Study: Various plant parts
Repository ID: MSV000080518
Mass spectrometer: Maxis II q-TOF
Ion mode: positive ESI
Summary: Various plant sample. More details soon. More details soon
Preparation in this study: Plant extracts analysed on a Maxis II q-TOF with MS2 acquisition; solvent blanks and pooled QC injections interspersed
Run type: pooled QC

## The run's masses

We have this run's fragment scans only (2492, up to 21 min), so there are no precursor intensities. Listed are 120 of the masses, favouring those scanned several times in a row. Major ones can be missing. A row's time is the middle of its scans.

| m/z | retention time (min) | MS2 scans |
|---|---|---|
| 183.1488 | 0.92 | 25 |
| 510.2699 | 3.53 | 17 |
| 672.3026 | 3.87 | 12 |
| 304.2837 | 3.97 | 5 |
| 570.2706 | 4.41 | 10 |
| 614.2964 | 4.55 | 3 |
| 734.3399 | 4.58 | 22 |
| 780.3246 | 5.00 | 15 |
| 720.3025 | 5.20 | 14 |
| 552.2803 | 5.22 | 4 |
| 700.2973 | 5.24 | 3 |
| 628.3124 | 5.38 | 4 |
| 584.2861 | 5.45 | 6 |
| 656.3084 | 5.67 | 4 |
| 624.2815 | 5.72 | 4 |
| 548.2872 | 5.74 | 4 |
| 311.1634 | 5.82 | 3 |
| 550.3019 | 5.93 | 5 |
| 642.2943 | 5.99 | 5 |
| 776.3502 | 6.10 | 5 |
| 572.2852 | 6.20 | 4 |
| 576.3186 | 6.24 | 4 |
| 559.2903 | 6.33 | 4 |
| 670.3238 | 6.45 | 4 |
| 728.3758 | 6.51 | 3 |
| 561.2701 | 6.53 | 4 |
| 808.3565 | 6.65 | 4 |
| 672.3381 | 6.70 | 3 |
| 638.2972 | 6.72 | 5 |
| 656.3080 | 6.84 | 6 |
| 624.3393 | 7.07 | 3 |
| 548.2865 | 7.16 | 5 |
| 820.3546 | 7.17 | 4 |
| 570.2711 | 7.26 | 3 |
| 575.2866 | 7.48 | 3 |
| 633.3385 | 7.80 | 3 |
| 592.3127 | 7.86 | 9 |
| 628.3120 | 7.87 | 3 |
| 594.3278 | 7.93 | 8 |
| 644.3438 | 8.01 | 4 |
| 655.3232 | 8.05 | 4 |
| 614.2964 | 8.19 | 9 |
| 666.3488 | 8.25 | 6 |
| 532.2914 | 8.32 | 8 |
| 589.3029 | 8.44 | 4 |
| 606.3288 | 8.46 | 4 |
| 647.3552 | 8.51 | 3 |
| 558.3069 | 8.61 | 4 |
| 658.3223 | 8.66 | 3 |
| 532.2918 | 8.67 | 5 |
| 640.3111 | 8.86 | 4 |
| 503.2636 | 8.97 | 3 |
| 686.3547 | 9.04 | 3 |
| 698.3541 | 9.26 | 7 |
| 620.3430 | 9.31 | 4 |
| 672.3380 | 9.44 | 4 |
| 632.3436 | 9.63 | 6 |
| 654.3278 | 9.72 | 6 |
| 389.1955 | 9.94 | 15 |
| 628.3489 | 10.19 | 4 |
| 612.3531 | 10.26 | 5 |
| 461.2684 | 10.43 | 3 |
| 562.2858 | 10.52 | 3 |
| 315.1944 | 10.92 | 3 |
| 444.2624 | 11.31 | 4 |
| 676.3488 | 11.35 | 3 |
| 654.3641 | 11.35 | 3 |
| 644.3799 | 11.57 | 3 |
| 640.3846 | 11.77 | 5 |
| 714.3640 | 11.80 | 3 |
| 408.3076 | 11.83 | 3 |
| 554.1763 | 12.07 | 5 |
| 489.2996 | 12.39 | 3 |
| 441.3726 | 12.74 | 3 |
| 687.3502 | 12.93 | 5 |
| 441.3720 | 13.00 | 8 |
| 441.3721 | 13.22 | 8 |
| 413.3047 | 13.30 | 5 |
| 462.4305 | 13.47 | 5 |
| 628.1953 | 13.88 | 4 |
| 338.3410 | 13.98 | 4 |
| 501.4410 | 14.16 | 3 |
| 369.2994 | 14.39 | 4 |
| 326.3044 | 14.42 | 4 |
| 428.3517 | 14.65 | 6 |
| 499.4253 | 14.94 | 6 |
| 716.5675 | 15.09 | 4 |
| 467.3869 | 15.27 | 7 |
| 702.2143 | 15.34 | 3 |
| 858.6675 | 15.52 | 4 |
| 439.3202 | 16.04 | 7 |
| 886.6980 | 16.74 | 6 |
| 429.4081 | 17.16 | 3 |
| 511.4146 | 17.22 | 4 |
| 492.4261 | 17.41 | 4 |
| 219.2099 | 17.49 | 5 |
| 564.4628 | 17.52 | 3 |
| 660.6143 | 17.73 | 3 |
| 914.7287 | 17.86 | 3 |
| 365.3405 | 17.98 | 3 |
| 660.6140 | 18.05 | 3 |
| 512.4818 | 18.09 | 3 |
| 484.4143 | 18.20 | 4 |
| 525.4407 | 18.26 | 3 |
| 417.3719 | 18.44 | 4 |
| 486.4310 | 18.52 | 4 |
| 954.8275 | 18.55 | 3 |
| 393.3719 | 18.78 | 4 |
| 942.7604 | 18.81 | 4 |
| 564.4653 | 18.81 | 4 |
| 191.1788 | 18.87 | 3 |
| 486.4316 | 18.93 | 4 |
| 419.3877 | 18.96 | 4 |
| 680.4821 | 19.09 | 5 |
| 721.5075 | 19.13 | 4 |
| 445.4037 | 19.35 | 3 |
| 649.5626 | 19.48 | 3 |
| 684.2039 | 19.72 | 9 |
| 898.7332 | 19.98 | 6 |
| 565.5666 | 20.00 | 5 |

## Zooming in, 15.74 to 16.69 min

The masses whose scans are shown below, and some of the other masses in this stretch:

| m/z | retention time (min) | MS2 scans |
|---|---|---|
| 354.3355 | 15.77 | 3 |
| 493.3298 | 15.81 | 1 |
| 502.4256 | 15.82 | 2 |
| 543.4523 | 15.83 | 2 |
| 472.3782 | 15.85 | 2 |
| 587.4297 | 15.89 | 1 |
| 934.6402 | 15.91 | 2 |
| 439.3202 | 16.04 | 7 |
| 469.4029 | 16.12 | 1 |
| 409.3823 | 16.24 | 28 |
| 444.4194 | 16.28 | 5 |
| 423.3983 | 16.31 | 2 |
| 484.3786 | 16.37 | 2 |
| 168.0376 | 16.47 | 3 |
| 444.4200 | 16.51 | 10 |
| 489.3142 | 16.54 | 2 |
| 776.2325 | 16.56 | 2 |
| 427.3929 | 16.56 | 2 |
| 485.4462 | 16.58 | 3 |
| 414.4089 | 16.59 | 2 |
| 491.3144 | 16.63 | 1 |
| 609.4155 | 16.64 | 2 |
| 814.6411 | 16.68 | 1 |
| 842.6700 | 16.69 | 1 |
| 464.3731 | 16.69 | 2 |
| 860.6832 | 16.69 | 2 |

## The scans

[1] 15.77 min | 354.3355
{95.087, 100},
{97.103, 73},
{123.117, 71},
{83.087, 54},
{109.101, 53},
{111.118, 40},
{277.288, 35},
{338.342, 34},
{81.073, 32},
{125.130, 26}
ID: Ion C22H44NO2+, likely [M+NH4]+ of C22H40O2; structure open. (p = 0.86)

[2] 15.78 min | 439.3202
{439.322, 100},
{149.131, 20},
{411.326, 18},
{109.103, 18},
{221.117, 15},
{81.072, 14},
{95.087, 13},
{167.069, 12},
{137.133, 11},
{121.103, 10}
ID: The ion is C29H43O3+. (p = 1.00).
Candidates for C29H42O3 [M+H]+, with the chance of each: CC(C)=CCCC(C)=CCCC(C)=CCCC1(C)CCc2c(C=O)c(O)c(C)c(C)c2O1: 17% | CC(C)=CCCC(C)=CCCC(C)=CCCC1(C)CCc2c(C)c(OC=O)cc(C)c2O1: 3% | CC(C)=CCCC(C)=CCCC(C)=CCCC1(C)CCc2c(C)c(O)c(C=O)c(C)c2O1: 3% | none of these: 77%

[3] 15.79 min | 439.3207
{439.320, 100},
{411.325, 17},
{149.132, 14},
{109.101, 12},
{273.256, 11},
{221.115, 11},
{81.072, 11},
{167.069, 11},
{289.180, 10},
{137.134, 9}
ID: The ion is C29H43O3+. (p = 1.00).
Candidates for C29H42O3 [M+H]+, with the chance of each: CC(C)=CCCC(C)=CCCC(C)=CCCC1(C)CCc2c(C=O)c(O)c(C)c(C)c2O1: 17% | CC(C)=CCCC(C)=CCCC(C)=CCCC1(C)CCc2c(C)c(OC=O)cc(C)c2O1: 3% | CC(C)=CCCC(C)=CCCC(C)=CCCC1(C)CCc2c(C)c(O)c(C=O)c(C)c2O1: 3% | none of these: 77%

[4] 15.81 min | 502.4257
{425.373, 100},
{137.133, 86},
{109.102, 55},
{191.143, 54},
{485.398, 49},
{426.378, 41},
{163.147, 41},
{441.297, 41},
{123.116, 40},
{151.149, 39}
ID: Ion C32H56NO3+, likely [M+NH4]+ of C32H52O3; structure open. (p = 0.98)

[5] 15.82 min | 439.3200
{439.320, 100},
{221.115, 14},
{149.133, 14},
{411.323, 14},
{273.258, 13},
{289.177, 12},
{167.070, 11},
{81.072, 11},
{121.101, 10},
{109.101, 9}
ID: The ion is C29H43O3+. (p = 1.00).
Candidates for C29H42O3 [M+H]+, with the chance of each: CC(C)=CCCC(C)=CCCC(C)=CCCC1(C)CCc2c(C=O)c(O)c(C)c(C)c2O1: 17% | CC(C)=CCCC(C)=CCCC(C)=CCCC1(C)CCc2c(C)c(OC=O)cc(C)c2O1: 3% | CC(C)=CCCC(C)=CCCC(C)=CCCC1(C)CCc2c(C)c(O)c(C=O)c(C)c2O1: 3% | none of these: 77%

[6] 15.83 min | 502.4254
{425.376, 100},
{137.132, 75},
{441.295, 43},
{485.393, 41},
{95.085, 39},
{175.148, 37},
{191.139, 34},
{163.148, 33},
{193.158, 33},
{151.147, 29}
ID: Ion C32H56NO3+, likely [M+NH4]+ of C32H52O3; structure open. A better scan would help confirm this. (p = 0.92)

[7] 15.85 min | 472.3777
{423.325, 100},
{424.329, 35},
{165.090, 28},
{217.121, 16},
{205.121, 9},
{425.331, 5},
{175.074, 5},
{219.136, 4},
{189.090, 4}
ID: Tentatively COCc1c(O)c(C)c(C)c2c1CCC(C)(CCC=C(C)CCC=C(C)CCC=C(C)C)O2 or a related isomer (C30H46O3, [M+NH4]+). (p = 0.51).
Candidates for C30H46O3 [M+NH4]+, with the chance of each: COCc1c(O)c(C)c(C)c2c1CCC(C)(CCC=C(C)CCC=C(C)CCC=C(C)C)O2: 12% | none of these: 88%

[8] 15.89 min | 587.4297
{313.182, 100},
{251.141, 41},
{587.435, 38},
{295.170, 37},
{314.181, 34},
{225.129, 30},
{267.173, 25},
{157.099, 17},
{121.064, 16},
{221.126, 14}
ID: Ion formula probably C36H59O6+. (p = 0.57).
Candidates for C36H58O6 [M+H]+, with the chance of each: Ingenol 20-palmitate, CCCCCCCCCCCCCCCC(=O)OCC1=CC2C(=O)C3(C=C(C)C(O)C3(O)C1O)C(C)CC1C2C1(C)C: 19% | CCCCCCCCCCCCCCCC(=O)OC1C(CO)=CC2C(=O)C3(C=C(C)C(O)C13O)C(C)CC1C2C1(C)C: 9% | CCCCCCCCCCCCCCCC(=O)OCC1=CC2C(=O)C3(C=C(C)C(O)C3(O)C1O)C1C(CC2C)C1(C)C: 3% | none of these: 69%

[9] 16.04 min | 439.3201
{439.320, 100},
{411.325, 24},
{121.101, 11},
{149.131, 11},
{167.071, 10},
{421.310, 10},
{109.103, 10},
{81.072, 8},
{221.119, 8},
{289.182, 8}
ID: The ion is C29H43O3+. (p = 1.00).
Candidates for C29H42O3 [M+H]+, with the chance of each: CC(C)=CCCC(C)=CCCC(C)=CCCC1(C)CCc2c(C=O)c(O)c(C)c(C)c2O1: 17% | CC(C)=CCCC(C)=CCCC(C)=CCCC1(C)CCc2c(C)c(OC=O)cc(C)c2O1: 3% | CC(C)=CCCC(C)=CCCC(C)=CCCC1(C)CCc2c(C)c(O)c(C=O)c(C)c2O1: 3% | none of these: 77%

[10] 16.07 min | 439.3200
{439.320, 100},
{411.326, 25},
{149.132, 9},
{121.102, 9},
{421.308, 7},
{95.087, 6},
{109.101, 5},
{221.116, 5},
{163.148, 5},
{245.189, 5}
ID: The ion is C29H43O3+. (p = 1.00).
Candidates for C29H42O3 [M+H]+, with the chance of each: CC(C)=CCCC(C)=CCCC(C)=CCCC1(C)CCc2c(C=O)c(O)c(C)c(C)c2O1: 17% | CC(C)=CCCC(C)=CCCC(C)=CCCC1(C)CCc2c(C)c(OC=O)cc(C)c2O1: 3% | CC(C)=CCCC(C)=CCCC(C)=CCCC1(C)CCc2c(C)c(O)c(C=O)c(C)c2O1: 3% | none of these: 77%

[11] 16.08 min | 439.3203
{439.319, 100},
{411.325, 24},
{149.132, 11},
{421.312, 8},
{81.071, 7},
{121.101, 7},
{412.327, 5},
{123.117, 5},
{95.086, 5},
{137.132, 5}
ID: The ion is C29H43O3+. (p = 1.00).
Candidates for C29H42O3 [M+H]+, with the chance of each: CC(C)=CCCC(C)=CCCC(C)=CCCC1(C)CCc2c(C=O)c(O)c(C)c(C)c2O1: 16% | CC(C)=CCCC(C)=CCCC(C)=CCCC1(C)CCc2c(C)c(OC=O)cc(C)c2O1: 3% | CC(C)=CCCC(C)=CCCC(C)=CCCC1(C)CCc2c(C)c(O)c(C=O)c(C)c2O1: 3% | none of these: 78%

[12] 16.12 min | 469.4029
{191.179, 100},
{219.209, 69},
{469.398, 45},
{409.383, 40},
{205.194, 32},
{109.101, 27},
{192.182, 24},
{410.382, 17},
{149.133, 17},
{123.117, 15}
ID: Losses from the precursor: C2H4O2 to 409.383. Ion C32H53O2+, likely [M+H]+ of C32H52O2; structure open. (p = 0.75). Class: Prenol lipids.
Candidates for C32H52O2 [M+H]+, with the chance of each: beta-amyrin acetate, CC(=O)OC1CCC2(C)C(CCC3(C)C2CC=C2C4CC(C)(C)CCC4(C)CCC23C)C1(C)C: 5% | CC(=O)OC1CCC2(C)C(CCC3(C)C2CC=C2C4C(C)C(C)CCC4(C)CCC23C)C1(C)C: 5% | none of these: 90%

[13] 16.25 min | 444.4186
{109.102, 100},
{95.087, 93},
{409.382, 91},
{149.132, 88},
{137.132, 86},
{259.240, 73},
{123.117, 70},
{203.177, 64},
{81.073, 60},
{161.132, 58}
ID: Ion C30H54NO+, likely [M+NH4]+ of C30H50O; structure open. (p = 0.95).
Candidates, with the chance of each: 2,3-Oxidosqualene, CC(C)=CCCC(C)=CCCC(C)=CCCC=C(C)CCC=C(C)CCC1OC1(C)C as [M+NH4]+: 18% | C=CC(C)(O)CCC=C(C)CCC=C(C)CCC=C(C)CCC=C(C)CCC=C(C)C as [M+NH4]+: 4% | 12-hydroxysqualene, CC(C)=CCCC(C)=CCCC(C)=CCC(O)C=C(C)CCC=C(C)CCC=C(C)C as [M+NH4]+: 3% | CC(C)=CCCC(C)(O)C1CCC2(C)C1CCC1C3(C)CCC(N)C(C)(C)C3CCC12C as [M+H]+: 3% | none of these: 72%

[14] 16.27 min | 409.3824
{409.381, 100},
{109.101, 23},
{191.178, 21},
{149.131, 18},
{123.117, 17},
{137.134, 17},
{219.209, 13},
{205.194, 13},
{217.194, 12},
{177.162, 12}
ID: The ion is C30H49+. (p = 1.00)

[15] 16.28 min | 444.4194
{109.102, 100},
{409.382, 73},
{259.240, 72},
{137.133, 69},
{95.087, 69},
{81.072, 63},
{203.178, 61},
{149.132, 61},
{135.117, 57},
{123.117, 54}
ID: Ion C30H54NO+, likely [M+NH4]+ of C30H50O; structure open. (p = 0.95).
Candidates, with the chance of each: 2,3-Oxidosqualene, CC(C)=CCCC(C)=CCCC(C)=CCCC=C(C)CCC=C(C)CCC1OC1(C)C as [M+NH4]+: 18% | C=CC(C)(O)CCC=C(C)CCC=C(C)CCC=C(C)CCC=C(C)CCC=C(C)C as [M+NH4]+: 4% | 12-hydroxysqualene, CC(C)=CCCC(C)=CCCC(C)=CCC(O)C=C(C)CCC=C(C)CCC=C(C)C as [M+NH4]+: 3% | CC(C)=CCCC(C)(O)C1CCC2(C)C1CCC1C3(C)CCC(N)C(C)(C)C3CCC12C as [M+H]+: 3% | none of these: 72%

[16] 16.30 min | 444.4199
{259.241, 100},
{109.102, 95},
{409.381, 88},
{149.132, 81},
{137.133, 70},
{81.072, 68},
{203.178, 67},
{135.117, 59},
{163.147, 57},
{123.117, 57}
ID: Ion C30H54NO+, likely [M+NH4]+ of C30H50O; structure open. (p = 0.95).
Candidates, with the chance of each: 2,3-Oxidosqualene, CC(C)=CCCC(C)=CCCC(C)=CCCC=C(C)CCC=C(C)CCC1OC1(C)C as [M+NH4]+: 18% | C=CC(C)(O)CCC=C(C)CCC=C(C)CCC=C(C)CCC=C(C)CCC=C(C)C as [M+NH4]+: 4% | 12-hydroxysqualene, CC(C)=CCCC(C)=CCCC(C)=CCC(O)C=C(C)CCC=C(C)CCC=C(C)C as [M+NH4]+: 3% | CC(C)=CCCC(C)(O)C1CCC2(C)C1CCC1C3(C)CCC(N)C(C)(C)C3CCC12C as [M+H]+: 3% | none of these: 72%

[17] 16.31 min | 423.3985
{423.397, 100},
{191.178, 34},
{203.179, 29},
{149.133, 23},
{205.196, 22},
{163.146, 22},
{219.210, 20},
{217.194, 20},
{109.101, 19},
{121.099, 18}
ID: Ion formula probably C31H51+. (p = 0.61)

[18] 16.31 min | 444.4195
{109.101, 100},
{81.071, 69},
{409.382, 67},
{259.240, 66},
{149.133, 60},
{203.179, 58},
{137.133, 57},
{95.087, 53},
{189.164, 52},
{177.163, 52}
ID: Losses from the precursor: H2O + NH3 to 409.382. Ion C30H54NO+, likely [M+NH4]+ of C30H50O; structure open. A better scan would help confirm this. (p = 0.89).
Candidates, with the chance of each: 2,3-Oxidosqualene, CC(C)=CCCC(C)=CCCC(C)=CCCC=C(C)CCC=C(C)CCC1OC1(C)C as [M+NH4]+: 16% | C=CC(C)(O)CCC=C(C)CCC=C(C)CCC=C(C)CCC=C(C)CCC=C(C)C as [M+NH4]+: 3% | 12-hydroxysqualene, CC(C)=CCCC(C)=CCCC(C)=CCC(O)C=C(C)CCC=C(C)CCC=C(C)C as [M+NH4]+: 3% | CC(C)=CCCC(C)(O)C1CCC2(C)C1CCC1C3(C)CCC(N)C(C)(C)C3CCC12C as [M+H]+: 3% | none of these: 75%

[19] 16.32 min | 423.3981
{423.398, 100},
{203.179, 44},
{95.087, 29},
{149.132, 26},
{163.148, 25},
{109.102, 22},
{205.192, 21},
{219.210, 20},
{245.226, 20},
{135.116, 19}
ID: Ion formula probably C31H51+. (p = 0.81)

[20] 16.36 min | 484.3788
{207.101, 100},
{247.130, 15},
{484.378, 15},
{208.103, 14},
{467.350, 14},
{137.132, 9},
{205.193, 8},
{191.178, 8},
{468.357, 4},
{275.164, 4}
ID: Losses from the precursor: NH3 to 467.350. Tentatively CC(=O)Oc1c(C)c(C)c2c(c1C)CCC(C)(CCC=C(C)CCC=C(C)CCC=C(C)C)O2 or a related isomer (C31H46O3, [M+NH4]+). (p = 0.52).
Candidates for C31H46O3 [M+NH4]+, with the chance of each: CC(=O)Oc1c(C)c(C)c2c(c1C)CCC(C)(CCC=C(C)CCC=C(C)CCC=C(C)C)O2: 48% | CC(=O)Oc1c(C)c(C)c(O)c(CC=C(C)CCC=C(C)CCC=C(C)CCC=C(C)C)c1C: 5% | CC(C)=CCCC(C)=CCCC(C)=CCCC1(C)CCc2cc(OC(=O)C(C)C)cc(C)c2O1: 3% | none of these: 44%

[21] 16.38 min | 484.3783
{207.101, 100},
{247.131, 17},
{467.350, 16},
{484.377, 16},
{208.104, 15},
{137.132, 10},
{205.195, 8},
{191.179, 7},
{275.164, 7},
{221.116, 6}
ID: Losses from the precursor: NH3 to 467.350. Tentatively CC(=O)Oc1c(C)c(C)c2c(c1C)CCC(C)(CCC=C(C)CCC=C(C)CCC=C(C)C)O2 or a related isomer (C31H46O3, [M+NH4]+). (p = 0.52). Class: Prenol lipids.
Candidates for C31H46O3 [M+NH4]+, with the chance of each: CC(=O)Oc1c(C)c(C)c2c(c1C)CCC(C)(CCC=C(C)CCC=C(C)CCC=C(C)C)O2: 48% | CC(=O)Oc1c(C)c(C)c(O)c(CC=C(C)CCC=C(C)CCC=C(C)CCC=C(C)C)c1C: 5% | CC(C)=CCCC(C)=CCCC(C)=CCCC1(C)CCc2cc(OC(=O)C(C)C)cc(C)c2O1: 3% | none of these: 44%

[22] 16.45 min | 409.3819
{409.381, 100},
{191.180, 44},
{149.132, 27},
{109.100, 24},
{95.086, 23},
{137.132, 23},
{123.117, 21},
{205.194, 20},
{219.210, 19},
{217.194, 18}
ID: The ion is C30H49+. (p = 1.00)

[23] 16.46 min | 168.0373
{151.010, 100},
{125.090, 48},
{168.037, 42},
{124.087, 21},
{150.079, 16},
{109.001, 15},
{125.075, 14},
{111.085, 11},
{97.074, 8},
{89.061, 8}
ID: Losses from the precursor: NH3 to 151.010.

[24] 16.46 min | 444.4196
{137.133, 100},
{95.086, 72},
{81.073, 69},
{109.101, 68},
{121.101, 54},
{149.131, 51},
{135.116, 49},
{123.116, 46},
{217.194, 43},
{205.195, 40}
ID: Ion C30H54NO+, likely [M+NH4]+ of C30H50O; structure open. (p = 0.93).
Candidates, with the chance of each: 2,3-Oxidosqualene, CC(C)=CCCC(C)=CCCC(C)=CCCC=C(C)CCC=C(C)CCC1OC1(C)C as [M+NH4]+: 18% | C=CC(C)(O)CCC=C(C)CCC=C(C)CCC=C(C)CCC=C(C)CCC=C(C)C as [M+NH4]+: 4% | 12-hydroxysqualene, CC(C)=CCCC(C)=CCCC(C)=CCC(O)C=C(C)CCC=C(C)CCC=C(C)C as [M+NH4]+: 3% | CC(C)=CCCC(C)(O)C1CCC2(C)C1CCC1C3(C)CCC(N)C(C)(C)C3CCC12C as [M+H]+: 3% | none of these: 72%

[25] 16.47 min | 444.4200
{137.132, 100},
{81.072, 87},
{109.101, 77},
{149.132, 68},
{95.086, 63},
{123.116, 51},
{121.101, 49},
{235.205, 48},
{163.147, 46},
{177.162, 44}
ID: Ion C30H54NO+, likely [M+NH4]+ of C30H50O; structure open. (p = 0.93).
Candidates, with the chance of each: 2,3-Oxidosqualene, CC(C)=CCCC(C)=CCCC(C)=CCCC=C(C)CCC=C(C)CCC1OC1(C)C as [M+NH4]+: 18% | C=CC(C)(O)CCC=C(C)CCC=C(C)CCC=C(C)CCC=C(C)CCC=C(C)C as [M+NH4]+: 4% | 12-hydroxysqualene, CC(C)=CCCC(C)=CCCC(C)=CCC(O)C=C(C)CCC=C(C)CCC=C(C)C as [M+NH4]+: 3% | CC(C)=CCCC(C)(O)C1CCC2(C)C1CCC1C3(C)CCC(N)C(C)(C)C3CCC12C as [M+H]+: 3% | none of these: 72%

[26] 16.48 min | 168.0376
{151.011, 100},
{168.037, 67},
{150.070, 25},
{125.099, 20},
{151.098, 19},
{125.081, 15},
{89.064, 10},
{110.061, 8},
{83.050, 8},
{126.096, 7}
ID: Losses from the precursor: NH3 to 151.011.

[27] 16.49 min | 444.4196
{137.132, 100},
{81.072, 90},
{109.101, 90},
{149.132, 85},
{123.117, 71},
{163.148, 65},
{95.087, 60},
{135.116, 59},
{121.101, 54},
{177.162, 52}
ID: Ion C30H54NO+, likely [M+NH4]+ of C30H50O; structure open. (p = 0.92).
Candidates, with the chance of each: 2,3-Oxidosqualene, CC(C)=CCCC(C)=CCCC(C)=CCCC=C(C)CCC=C(C)CCC1OC1(C)C as [M+NH4]+: 18% | C=CC(C)(O)CCC=C(C)CCC=C(C)CCC=C(C)CCC=C(C)CCC=C(C)C as [M+NH4]+: 4% | 12-hydroxysqualene, CC(C)=CCCC(C)=CCCC(C)=CCC(O)C=C(C)CCC=C(C)CCC=C(C)C as [M+NH4]+: 3% | CC(C)=CCCC(C)(O)C1CCC2(C)C1CCC1C3(C)CCC(N)C(C)(C)C3CCC12C as [M+H]+: 3% | none of these: 72%

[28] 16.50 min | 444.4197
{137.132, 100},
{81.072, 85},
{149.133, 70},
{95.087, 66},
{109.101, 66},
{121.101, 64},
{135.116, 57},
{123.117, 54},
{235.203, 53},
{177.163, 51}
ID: Ion C30H54NO+, likely [M+NH4]+ of C30H50O; structure open. (p = 0.92).
Candidates, with the chance of each: 2,3-Oxidosqualene, CC(C)=CCCC(C)=CCCC(C)=CCCC=C(C)CCC=C(C)CCC1OC1(C)C as [M+NH4]+: 18% | C=CC(C)(O)CCC=C(C)CCC=C(C)CCC=C(C)CCC=C(C)CCC=C(C)C as [M+NH4]+: 4% | 12-hydroxysqualene, CC(C)=CCCC(C)=CCCC(C)=CCC(O)C=C(C)CCC=C(C)CCC=C(C)C as [M+NH4]+: 3% | CC(C)=CCCC(C)(O)C1CCC2(C)C1CCC1C3(C)CCC(N)C(C)(C)C3CCC12C as [M+H]+: 3% | none of these: 72%

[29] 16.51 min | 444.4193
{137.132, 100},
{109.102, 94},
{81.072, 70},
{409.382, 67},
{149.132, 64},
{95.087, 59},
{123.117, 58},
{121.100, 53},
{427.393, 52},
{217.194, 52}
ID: Ion C30H54NO+, likely [M+NH4]+ of C30H50O; structure open. (p = 0.92).
Candidates, with the chance of each: 2,3-Oxidosqualene, CC(C)=CCCC(C)=CCCC(C)=CCCC=C(C)CCC=C(C)CCC1OC1(C)C as [M+NH4]+: 18% | C=CC(C)(O)CCC=C(C)CCC=C(C)CCC=C(C)CCC=C(C)CCC=C(C)C as [M+NH4]+: 4% | 12-hydroxysqualene, CC(C)=CCCC(C)=CCCC(C)=CCC(O)C=C(C)CCC=C(C)CCC=C(C)C as [M+NH4]+: 3% | CC(C)=CCCC(C)(O)C1CCC2(C)C1CCC1C3(C)CCC(N)C(C)(C)C3CCC12C as [M+H]+: 3% | none of these: 72%

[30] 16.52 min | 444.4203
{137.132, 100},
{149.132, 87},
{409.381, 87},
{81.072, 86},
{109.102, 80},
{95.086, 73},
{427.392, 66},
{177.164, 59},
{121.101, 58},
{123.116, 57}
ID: The ion is C30H54NO+. (p = 1.00). Class: Prenol lipids.
Candidates, with the chance of each: 2,3-Oxidosqualene, CC(C)=CCCC(C)=CCCC(C)=CCCC=C(C)CCC=C(C)CCC1OC1(C)C as [M+NH4]+: 26% | CC(C)=CCCC(C)(O)C1CCC2(C)C1CCC1C3(C)CCC(N)C(C)(C)C3CCC12C as [M+H]+: 4% | none of these: 70%

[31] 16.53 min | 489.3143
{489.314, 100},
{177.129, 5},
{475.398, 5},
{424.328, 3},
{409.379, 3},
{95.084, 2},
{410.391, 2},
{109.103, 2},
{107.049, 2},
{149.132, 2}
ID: Ion formula probably C31H46KO2+. This ion alone may not settle the call. (p = 0.57)

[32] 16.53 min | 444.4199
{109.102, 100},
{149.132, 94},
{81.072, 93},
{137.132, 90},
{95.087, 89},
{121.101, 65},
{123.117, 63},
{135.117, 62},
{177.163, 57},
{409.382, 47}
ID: The ion is C30H54NO+. (p = 1.00). Class: Prenol lipids.
Candidates, with the chance of each: 2,3-Oxidosqualene, CC(C)=CCCC(C)=CCCC(C)=CCCC=C(C)CCC=C(C)CCC1OC1(C)C as [M+NH4]+: 26% | CC(C)=CCCC(C)(O)C1CCC2(C)C1CCC1C3(C)CCC(N)C(C)(C)C3CCC12C as [M+H]+: 4% | none of these: 70%

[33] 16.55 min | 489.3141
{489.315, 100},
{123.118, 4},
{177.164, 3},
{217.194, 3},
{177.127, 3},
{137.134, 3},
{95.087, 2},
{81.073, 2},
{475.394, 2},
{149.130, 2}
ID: Fragments with one fitting formula: 137.134 C10H17+, 123.118 C9H15+, 95.087 C7H11+.

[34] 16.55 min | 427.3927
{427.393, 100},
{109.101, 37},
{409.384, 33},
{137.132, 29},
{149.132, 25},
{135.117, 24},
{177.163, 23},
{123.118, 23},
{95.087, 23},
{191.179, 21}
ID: The ion is C30H51O+. (p = 1.00) Class: Prenol lipids.

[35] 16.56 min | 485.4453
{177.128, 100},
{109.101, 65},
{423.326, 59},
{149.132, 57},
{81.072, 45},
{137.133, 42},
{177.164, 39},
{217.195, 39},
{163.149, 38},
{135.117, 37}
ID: Ion formula probably C32H57N2O+. This ion alone may not settle the call. (p = 0.88)

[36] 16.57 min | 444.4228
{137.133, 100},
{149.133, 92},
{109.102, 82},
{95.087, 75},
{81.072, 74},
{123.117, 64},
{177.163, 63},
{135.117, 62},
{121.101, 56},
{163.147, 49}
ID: The ion is C30H54NO+. A better scan would help confirm this. (p = 0.98)

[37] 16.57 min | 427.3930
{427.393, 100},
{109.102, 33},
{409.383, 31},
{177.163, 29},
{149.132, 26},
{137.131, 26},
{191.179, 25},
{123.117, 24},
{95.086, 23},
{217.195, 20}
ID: The ion is C30H51O+. (p = 1.00) Class: Prenol lipids.

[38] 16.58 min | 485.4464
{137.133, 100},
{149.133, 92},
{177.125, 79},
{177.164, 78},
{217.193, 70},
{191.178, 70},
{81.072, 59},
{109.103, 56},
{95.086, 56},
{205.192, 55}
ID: Ion formula probably C32H57N2O+. This ion alone may not settle the call. (p = 0.87)

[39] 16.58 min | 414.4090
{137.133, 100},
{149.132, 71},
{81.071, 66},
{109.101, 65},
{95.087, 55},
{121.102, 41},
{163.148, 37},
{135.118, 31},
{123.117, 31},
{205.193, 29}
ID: The ion is C29H52N+. (p = 0.99)

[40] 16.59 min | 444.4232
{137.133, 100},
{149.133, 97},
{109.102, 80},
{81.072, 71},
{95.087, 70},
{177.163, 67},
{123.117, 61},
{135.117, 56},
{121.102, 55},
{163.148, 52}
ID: The ion is C30H54NO+. (p = 1.00)

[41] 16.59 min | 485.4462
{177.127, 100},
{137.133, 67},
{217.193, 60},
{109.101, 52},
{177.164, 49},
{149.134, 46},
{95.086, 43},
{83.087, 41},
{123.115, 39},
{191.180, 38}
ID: Ion formula probably C32H57N2O+. This ion alone may not settle the call. (p = 0.80)

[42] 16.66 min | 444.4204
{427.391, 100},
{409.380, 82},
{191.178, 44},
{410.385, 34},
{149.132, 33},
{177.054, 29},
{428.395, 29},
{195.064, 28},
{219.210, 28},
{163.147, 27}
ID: Losses from the precursor: NH3 to 427.391, H2O + NH3 to 409.380. Ion C30H54NO+, likely [M+NH4]+ of C30H50O; structure open. A better scan would help confirm this. (p = 0.71)

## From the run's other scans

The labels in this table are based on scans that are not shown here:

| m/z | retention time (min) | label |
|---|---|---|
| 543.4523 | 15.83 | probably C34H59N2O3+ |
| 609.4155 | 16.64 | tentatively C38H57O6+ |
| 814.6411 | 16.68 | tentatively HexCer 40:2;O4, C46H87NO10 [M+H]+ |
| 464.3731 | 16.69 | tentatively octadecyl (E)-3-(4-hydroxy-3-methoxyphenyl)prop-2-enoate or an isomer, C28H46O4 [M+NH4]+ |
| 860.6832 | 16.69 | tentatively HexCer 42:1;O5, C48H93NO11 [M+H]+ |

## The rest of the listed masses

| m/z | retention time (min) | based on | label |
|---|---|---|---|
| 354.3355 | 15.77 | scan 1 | probably C22H40O2 [M+NH4]+ |
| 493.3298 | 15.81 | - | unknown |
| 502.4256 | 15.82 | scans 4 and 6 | probably C32H52O3 [M+NH4]+ |
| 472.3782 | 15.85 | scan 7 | tentatively COCc1c(O)c(C)c(C)c2c1CCC(C)(CCC=C(C)CCC=C(C)CCC=C(C)C)O2 or an isomer, C30H46O3 [M+NH4]+ |
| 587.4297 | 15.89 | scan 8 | tentatively C36H59O6+ |
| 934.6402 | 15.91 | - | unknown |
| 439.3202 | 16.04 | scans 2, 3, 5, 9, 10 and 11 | C29H43O3+ |
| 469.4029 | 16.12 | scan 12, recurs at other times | probably C32H52O2 [M+H]+ (perhaps background, or a peak's tail) |
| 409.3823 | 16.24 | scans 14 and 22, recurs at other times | C30H49+ (perhaps background, or a peak's tail) |
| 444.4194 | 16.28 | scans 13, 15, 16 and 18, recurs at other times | probably C30H50O [M+NH4]+ (perhaps background, or a peak's tail) |
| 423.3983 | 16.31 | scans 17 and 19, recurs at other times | tentatively C31H51+ (perhaps background, or a peak's tail) |
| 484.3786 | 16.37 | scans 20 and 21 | tentatively CC(=O)Oc1c(C)c(C)c2c(c1C)CCC(C)(CCC=C(C)CCC=C(C)CCC=C(C)C)O2 or an isomer, C31H46O3 [M+NH4]+ |
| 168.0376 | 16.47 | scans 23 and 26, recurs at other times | unknown (perhaps background, or a peak's tail) |
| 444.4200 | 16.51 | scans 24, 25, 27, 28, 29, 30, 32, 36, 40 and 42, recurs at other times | probably C30H50O [M+NH4]+ (perhaps background, or a peak's tail) |
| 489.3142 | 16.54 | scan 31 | tentatively C31H46KO2+ |
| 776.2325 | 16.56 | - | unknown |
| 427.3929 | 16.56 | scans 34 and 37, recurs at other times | C30H51O+ (perhaps background, or a peak's tail) |
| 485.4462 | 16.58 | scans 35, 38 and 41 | tentatively C32H57N2O+ |
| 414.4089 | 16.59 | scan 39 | C29H52N+ |
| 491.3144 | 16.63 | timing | probably [M+2Na-H]+ of the molecule that gives 464.3731 (C28H46O4) |
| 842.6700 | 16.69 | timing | probably [M+H-H2O]+ of the molecule that gives 860.6832 (tentatively HexCer 42:1;O5) |

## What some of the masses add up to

- At 16.69 min, 2 masses probably come from one molecule, tentatively octadecyl (E)-3-(4-hydroxy-3-methoxyphenyl)prop-2-enoate or an isomer (C28H46O4): 464.3731 [M+NH4]+ and 491.3144 [M+2Na-H]+.
- At 16.69 min, 2 masses probably come from one molecule, tentatively HexCer 42:1;O5 (C48H93NO11): 860.6832 [M+H]+ and 842.6700 [M+H-H2O]+.